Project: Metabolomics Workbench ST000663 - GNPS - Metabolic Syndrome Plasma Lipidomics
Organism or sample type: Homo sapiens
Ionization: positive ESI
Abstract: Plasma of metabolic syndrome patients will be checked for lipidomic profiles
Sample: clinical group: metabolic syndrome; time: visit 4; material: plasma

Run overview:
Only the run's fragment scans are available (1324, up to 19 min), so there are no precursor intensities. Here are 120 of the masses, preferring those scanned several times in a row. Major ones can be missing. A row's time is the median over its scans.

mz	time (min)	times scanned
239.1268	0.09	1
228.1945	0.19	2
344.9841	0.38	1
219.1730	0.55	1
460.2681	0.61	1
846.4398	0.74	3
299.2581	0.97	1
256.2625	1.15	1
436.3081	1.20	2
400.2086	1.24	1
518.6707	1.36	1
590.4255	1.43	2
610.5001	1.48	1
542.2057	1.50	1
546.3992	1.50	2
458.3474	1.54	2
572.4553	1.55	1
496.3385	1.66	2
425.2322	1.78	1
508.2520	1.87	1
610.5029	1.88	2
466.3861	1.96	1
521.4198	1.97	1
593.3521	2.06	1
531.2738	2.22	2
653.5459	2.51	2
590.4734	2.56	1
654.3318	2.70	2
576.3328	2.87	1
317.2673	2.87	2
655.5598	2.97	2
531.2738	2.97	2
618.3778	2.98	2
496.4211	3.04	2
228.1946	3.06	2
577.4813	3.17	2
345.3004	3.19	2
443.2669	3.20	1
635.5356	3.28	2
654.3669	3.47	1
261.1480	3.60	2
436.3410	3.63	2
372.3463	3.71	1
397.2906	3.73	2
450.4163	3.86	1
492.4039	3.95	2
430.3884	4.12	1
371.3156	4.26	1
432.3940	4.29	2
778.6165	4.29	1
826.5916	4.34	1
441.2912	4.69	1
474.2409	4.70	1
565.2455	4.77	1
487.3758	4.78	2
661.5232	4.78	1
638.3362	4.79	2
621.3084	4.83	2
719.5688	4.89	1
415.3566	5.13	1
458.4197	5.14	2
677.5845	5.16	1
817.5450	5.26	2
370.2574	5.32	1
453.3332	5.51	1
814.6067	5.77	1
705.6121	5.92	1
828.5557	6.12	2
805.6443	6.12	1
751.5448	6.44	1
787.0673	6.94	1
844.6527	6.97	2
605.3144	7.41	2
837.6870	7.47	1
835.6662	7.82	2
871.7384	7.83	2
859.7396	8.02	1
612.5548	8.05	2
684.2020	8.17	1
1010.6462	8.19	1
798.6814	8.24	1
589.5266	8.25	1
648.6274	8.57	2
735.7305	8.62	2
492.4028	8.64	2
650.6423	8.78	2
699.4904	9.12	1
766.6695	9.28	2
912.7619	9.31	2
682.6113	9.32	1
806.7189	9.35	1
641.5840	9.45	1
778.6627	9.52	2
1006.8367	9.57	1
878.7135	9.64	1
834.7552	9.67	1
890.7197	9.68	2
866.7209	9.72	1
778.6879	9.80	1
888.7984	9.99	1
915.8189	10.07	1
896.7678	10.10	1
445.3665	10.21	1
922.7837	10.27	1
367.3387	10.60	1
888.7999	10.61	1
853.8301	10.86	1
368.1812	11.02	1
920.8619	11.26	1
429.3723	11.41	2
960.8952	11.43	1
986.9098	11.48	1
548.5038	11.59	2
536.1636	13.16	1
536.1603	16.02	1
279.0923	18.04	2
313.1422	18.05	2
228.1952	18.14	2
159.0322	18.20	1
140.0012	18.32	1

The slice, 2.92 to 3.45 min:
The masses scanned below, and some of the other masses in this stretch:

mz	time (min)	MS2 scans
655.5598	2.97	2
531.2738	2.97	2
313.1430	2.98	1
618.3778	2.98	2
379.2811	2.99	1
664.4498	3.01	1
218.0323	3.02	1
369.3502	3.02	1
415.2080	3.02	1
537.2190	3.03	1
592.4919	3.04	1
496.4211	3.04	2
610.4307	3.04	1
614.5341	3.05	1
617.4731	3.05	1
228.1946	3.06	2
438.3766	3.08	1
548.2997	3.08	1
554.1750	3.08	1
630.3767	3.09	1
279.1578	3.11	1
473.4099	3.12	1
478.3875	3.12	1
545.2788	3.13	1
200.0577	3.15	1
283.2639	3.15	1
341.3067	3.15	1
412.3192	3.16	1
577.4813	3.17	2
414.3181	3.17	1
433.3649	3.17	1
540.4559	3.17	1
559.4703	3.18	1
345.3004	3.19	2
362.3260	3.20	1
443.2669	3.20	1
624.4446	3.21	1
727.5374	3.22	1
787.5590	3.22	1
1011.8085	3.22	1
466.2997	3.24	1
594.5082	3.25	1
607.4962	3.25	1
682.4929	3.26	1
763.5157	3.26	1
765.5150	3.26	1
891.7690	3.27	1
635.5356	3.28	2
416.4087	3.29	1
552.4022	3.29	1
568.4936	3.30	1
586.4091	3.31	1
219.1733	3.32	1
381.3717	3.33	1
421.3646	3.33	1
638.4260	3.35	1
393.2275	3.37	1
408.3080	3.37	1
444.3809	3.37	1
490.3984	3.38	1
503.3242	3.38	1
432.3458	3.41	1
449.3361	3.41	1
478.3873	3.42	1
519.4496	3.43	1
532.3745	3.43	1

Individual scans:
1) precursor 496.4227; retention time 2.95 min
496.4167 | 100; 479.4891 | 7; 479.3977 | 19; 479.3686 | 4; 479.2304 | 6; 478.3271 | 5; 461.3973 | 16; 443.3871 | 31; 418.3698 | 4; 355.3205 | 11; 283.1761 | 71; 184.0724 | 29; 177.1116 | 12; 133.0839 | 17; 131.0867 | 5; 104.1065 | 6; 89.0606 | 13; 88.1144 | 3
Neutral losses: NH3 to 479.3977. Fragments with one fitting formula: 104.1065 C5H14NO+, 89.0606 C4H9O2+.

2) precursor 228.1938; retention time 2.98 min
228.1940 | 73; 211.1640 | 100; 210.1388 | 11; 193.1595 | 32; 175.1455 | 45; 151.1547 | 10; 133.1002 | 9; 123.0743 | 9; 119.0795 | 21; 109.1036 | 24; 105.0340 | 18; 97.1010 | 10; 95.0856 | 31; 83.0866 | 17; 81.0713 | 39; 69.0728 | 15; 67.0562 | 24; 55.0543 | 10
Fragments with one fitting formula: 97.1010 C7H13+.

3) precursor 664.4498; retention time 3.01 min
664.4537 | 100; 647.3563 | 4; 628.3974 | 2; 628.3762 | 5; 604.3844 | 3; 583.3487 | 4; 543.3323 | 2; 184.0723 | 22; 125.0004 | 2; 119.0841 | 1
Tentative composition C34H67NO9P+. This scan alone may not settle the call. Estimated probability 0.70.
Assigned peaks:
125.0004 C2H6O4P+
184.0723 C5H15NO4P+
664.4537 precursor

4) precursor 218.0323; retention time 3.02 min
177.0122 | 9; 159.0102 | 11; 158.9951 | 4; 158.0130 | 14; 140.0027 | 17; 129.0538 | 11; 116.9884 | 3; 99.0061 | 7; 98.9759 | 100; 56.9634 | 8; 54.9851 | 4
Reads as calcium adduct ion (CaC6H12NO5+). Estimated probability 0.62.

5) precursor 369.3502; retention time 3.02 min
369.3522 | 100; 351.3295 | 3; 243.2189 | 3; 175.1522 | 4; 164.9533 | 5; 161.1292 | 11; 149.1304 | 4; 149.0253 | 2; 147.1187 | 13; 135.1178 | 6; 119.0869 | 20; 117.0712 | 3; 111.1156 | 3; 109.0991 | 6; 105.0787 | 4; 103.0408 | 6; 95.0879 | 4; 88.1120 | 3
Tentative composition C27H45+.

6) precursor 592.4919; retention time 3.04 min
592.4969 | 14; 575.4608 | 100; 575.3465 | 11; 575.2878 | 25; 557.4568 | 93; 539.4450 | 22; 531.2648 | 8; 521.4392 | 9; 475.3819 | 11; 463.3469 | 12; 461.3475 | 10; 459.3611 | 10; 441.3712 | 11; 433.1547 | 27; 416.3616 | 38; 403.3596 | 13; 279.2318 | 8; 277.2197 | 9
Tentative composition C36H66NO5+. This scan alone may not settle the call.

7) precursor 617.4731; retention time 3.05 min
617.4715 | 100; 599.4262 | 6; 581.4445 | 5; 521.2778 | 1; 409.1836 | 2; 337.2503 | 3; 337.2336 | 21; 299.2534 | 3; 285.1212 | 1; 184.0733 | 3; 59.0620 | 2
Tentative composition C36H66NaO6+.
Assigned peaks:
337.2336 C18H34NaO4+
617.4715 precursor

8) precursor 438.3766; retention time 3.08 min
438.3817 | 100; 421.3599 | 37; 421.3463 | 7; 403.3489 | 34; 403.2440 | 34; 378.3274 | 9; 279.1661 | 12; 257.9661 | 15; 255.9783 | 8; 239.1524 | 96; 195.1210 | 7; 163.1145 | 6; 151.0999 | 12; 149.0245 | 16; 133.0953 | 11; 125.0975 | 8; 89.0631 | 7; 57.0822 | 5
The ion is C23H52NO6+. This scan alone may not settle the call.

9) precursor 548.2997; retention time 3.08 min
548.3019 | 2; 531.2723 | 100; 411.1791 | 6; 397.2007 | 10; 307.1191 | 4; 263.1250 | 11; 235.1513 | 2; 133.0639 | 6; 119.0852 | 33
Likely formula C33H38O6 ([M+NH4]+, ion C33H42NO6+). Estimated probability 0.90.
Assigned peaks:
119.0852 C9H11+
133.0639 C9H9O+
307.1191 C16H19O6+
397.2007 C24H29O5+
411.1791 C24H27O6+
531.2723 C33H39O6+
548.3019 precursor

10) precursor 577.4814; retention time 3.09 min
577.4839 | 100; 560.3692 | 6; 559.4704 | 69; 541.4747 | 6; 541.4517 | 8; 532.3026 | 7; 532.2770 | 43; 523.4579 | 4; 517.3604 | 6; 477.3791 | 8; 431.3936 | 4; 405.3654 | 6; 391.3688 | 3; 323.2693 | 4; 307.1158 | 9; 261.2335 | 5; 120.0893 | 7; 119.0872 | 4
Tentative composition C36H65O5+. This scan alone may not settle the call. Estimated probability 0.78.
Assigned peaks:
559.4704 C36H63O4+
577.4839 precursor

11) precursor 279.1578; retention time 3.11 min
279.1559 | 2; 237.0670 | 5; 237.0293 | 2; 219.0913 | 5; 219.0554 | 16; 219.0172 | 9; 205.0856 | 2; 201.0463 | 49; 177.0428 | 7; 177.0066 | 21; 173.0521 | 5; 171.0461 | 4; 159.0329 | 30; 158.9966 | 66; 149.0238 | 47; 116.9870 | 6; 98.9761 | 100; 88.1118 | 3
Reads as calcium adduct ion (CaC10H27N2O4+). Estimated probability 0.73.

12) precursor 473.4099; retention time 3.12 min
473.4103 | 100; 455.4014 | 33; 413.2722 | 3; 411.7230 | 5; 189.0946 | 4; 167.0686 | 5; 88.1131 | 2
Tentative composition C30H53N2O2+. Estimated probability 0.76.
Assigned peaks:
88.1131 C5H14N+
455.4014 C30H51N2O+
473.4103 precursor

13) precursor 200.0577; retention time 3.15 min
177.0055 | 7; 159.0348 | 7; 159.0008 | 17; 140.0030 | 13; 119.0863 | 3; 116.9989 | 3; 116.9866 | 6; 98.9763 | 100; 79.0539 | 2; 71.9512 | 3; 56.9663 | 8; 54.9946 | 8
Reads as calcium adduct ion (CaC7H14NO3+). Estimated probability 0.58.

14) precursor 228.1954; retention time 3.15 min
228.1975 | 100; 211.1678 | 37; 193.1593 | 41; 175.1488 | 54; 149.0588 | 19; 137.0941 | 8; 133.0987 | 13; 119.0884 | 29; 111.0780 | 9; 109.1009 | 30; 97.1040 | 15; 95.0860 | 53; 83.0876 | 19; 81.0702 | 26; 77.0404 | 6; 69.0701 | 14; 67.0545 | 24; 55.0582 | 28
The ion is C13H26NO2+. Estimated probability 1.00.
Assigned peaks:
67.0545 C5H7+
69.0701 C5H9+
81.0702 C6H9+
95.0860 C7H11+
109.1009 C8H13+
175.1488 C13H19+
193.1593 C13H21O+
228.1975 precursor

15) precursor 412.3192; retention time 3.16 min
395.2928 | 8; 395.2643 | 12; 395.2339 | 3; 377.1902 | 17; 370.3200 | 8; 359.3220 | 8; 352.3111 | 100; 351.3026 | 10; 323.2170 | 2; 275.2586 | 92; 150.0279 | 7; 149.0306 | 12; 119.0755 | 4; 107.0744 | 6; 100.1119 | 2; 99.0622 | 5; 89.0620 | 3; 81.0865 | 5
Tentative formulas, best first: C22H42N3O4+, score 0.20.

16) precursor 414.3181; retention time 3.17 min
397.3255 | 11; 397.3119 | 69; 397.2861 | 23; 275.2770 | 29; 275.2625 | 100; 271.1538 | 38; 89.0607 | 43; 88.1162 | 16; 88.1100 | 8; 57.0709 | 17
Fragments with one fitting formula: 89.0607 C4H9O2+, 57.0709 C4H9+.

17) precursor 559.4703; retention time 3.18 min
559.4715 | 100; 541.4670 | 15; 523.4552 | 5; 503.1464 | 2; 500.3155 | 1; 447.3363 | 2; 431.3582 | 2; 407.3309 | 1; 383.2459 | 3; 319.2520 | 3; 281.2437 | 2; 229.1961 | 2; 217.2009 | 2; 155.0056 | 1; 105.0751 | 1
Tentative composition C36H63O4+. This ion alone may not settle the call.

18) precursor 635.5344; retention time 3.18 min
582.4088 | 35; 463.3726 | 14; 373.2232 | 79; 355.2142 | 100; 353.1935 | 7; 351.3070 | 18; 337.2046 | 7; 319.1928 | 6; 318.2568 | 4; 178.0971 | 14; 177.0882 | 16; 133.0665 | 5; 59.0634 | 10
Tentative composition C38H71N2O5+. This ion alone may not settle the call.

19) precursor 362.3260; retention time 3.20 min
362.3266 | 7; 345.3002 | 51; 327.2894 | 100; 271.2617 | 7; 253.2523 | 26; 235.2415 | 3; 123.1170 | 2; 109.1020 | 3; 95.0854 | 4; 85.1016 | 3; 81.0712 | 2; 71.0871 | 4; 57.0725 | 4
Probably MG 17:0, C20H40O4, as [M+NH4]+. Estimated probability 0.83.
Assigned peaks:
95.0854 C7H11+
253.2523 C17H33O+
271.2617 C17H35O2+
327.2894 C20H39O3+
345.3002 C20H41O4+
362.3266 precursor

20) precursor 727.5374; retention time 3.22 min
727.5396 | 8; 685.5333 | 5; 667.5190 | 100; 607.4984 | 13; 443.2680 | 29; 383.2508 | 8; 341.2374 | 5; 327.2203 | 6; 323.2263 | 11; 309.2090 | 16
Neutral losses: C2H4O2 to 667.5190. Tentative formulas, best first: C38H81O8P2+, score 0.12.

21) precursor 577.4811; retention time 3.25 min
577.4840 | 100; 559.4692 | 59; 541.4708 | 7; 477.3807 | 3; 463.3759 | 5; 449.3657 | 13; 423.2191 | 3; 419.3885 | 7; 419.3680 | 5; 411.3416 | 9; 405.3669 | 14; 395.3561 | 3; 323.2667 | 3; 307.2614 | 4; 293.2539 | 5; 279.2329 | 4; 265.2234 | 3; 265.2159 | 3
The ion is C36H65O5+. Estimated probability 0.92.
Assigned peaks:
265.2159 C17H29O2+
279.2329 C18H31O2+
307.2614 C20H35O2+
419.3885 C28H51O2+
449.3657 C28H49O4+
463.3759 C29H51O4+
559.4692 C36H63O4+
577.4840 precursor
Candidates for C36H64O5 [M+H]+, with the chance of each:
CC1CC(C)(C)C2CCC3(C)C(CCC4C5(C)CCC(C(C)C(O)CC(O)C(O)C(O)CO)C5CCC43C)C2(C)C1 0.10
COCC(O)CC1CCCC(C2CCC(C)C3C(O)C4C(C)C5(C)C(O)C(C(C)O)C(C)CC5(C)CC4(C)CC23)C1 0.04
CCOC(O)CC1CCC(C2CCC(C)C3C(O)C4C(C)C5(C)C(O)C(C(C)O)C(C)CC5(C)CC4(C)CC23)CC1 0.03
not listed 0.83

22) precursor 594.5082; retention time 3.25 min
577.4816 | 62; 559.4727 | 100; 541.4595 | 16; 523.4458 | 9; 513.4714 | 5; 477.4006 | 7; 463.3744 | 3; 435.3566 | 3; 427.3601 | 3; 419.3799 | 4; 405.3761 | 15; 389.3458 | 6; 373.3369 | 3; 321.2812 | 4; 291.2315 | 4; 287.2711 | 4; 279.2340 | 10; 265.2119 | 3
Tentative composition C36H68NO5+. This ion alone may not settle the call. Estimated probability 0.89.
Assigned peaks:
291.2315 C19H31O2+
541.4595 C36H61O3+
559.4727 C36H63O4+
577.4816 C36H65O5+

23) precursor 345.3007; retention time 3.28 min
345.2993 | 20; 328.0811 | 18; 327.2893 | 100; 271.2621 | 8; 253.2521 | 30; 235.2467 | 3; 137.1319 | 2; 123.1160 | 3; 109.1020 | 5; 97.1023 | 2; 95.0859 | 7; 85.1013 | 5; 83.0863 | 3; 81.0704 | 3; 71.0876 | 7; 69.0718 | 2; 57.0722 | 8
Comes out with scan 19, and together they fit one molecule, C20H40O4, as [M+NH4]+ there and [M+H]+ here. A weak lead: MG 17:0, C20H40O4, [M+H]+. Estimated probability 0.62.
Assigned peaks:
85.1013 C6H13+
95.0859 C7H11+
109.1020 C8H13+
253.2521 C17H33O+
271.2621 C17H35O2+
327.2893 C20H39O3+
345.2993 precursor

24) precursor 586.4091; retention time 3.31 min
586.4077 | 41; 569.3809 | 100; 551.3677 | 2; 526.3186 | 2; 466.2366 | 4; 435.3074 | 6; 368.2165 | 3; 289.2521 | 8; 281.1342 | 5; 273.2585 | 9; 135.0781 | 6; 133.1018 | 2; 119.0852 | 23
Fragments with one fitting formula: 119.0852 C9H11+. Tentative formulas, best first: C30H56N3O8+, score 0.10.

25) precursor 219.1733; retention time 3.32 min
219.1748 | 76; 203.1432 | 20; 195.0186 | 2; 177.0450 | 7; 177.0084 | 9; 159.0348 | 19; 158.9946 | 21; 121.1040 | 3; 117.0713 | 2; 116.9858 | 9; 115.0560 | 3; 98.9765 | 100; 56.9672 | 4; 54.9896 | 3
Tentative composition C15H23O+. This spectrum alone may not be enough to confirm it. Some main peaks are unassigned, so the spectrum may be mixed.

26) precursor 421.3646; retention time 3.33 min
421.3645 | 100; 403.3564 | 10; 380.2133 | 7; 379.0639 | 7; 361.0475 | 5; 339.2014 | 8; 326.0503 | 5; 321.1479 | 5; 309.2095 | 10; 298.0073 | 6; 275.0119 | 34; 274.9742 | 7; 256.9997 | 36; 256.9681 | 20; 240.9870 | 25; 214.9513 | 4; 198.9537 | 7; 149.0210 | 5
Tentative composition C25H50NaO3+. This ion alone may not settle the call.

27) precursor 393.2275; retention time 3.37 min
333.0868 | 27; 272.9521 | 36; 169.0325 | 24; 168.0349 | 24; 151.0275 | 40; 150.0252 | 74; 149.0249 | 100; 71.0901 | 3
Tentative composition C22H33O6+. This scan alone may not settle the call. Some main peaks are unassigned, so the spectrum may be mixed.

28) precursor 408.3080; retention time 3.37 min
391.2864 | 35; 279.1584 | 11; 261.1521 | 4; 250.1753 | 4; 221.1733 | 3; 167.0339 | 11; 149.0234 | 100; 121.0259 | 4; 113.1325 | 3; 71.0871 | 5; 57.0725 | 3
Likely formula C24H38O4 ([M+NH4]+, ion C24H42NO4+). Estimated probability 0.87.
Assigned peaks:
149.0234 C8H5O3+
167.0339 C8H7O4+
279.1584 C16H23O4+
391.2864 C24H39O4+

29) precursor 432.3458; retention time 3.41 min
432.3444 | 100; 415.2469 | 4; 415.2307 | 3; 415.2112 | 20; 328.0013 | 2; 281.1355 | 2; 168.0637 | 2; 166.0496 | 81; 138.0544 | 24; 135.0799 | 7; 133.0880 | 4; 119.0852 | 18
Tentative composition C27H46NO3+. Estimated probability 0.53.
Assigned peaks:
119.0852 C9H11+
135.0799 C9H11O+
138.0544 C7H8NO2+
166.0496 C8H8NO3+
432.3444 precursor

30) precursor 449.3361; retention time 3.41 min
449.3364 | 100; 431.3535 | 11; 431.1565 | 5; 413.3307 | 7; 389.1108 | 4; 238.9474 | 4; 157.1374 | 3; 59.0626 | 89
The ion is C26H45N2O4+. This ion alone may not settle the call.

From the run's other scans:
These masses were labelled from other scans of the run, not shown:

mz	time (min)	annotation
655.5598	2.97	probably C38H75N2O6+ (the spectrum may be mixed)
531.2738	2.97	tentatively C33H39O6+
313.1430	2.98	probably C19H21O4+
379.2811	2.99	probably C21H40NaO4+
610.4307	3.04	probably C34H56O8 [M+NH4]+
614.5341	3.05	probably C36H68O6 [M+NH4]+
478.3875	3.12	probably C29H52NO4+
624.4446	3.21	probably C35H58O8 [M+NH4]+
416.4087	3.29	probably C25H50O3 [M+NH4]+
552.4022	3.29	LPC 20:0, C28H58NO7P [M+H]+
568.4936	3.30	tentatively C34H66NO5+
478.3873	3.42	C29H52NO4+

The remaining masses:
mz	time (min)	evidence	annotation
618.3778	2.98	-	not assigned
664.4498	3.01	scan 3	tentatively C34H67NO9P+
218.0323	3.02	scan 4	probably a calcium adduct ion
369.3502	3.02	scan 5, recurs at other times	tentatively C27H45+ (perhaps background, or a peak's tail)
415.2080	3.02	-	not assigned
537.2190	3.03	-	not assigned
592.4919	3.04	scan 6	tentatively C36H66NO5+
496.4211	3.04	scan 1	not assigned
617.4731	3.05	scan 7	tentatively C36H66NaO6+
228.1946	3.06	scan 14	C13H26NO2+
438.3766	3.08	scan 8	probably C23H52NO6+
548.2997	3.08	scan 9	probably C33H38O6 [M+NH4]+
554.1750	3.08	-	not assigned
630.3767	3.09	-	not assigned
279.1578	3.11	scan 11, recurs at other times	probably a calcium adduct ion (perhaps background, or a peak's tail)
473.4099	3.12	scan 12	tentatively C30H53N2O2+
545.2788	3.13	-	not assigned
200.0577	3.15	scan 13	probably a calcium adduct ion
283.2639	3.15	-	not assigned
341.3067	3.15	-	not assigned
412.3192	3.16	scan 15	not assigned
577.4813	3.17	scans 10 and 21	tentatively C36H65O5+
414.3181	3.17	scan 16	not assigned
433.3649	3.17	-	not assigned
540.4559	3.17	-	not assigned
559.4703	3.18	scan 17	tentatively C36H63O4+
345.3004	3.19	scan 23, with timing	probably [M+H]+ of the molecule that gives 362.3260 (likely MG 17:0)
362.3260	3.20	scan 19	likely MG 17:0, C20H40O4 [M+NH4]+
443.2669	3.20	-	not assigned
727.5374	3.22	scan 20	not assigned
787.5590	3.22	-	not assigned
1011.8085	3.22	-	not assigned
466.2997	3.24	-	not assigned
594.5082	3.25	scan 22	tentatively C36H68NO5+
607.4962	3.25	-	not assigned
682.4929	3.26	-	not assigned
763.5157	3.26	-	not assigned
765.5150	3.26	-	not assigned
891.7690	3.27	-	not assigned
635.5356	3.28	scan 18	tentatively C38H71N2O5+
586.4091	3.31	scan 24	not assigned
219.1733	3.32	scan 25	tentatively C15H23O+ (the spectrum may be mixed)
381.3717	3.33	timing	probably [M+H-H2O]+ of the molecule that gives 416.4087 (C25H50O3)
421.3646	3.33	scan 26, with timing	probably [M+Na]+ of the molecule that gives 416.4087 (C25H50O3)
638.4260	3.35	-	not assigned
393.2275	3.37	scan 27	tentatively C22H33O6+ (the spectrum may be mixed)
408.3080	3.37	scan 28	probably C24H38O4 [M+NH4]+
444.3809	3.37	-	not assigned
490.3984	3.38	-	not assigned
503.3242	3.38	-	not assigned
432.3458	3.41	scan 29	tentatively C27H46NO3+
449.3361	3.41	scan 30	probably C26H45N2O4+
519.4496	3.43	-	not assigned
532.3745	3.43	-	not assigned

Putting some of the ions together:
- At 3.20 min, 2 masses probably come from one molecule, likely MG 17:0 (C20H40O4): 362.3260 [M+NH4]+ and 345.3004 [M+H]+.
- At 3.29 min, 3 masses probably come from one molecule, C25H50O3: 416.4087 [M+NH4]+, 421.3646 [M+Na]+ and 381.3717 [M+H-H2O]+.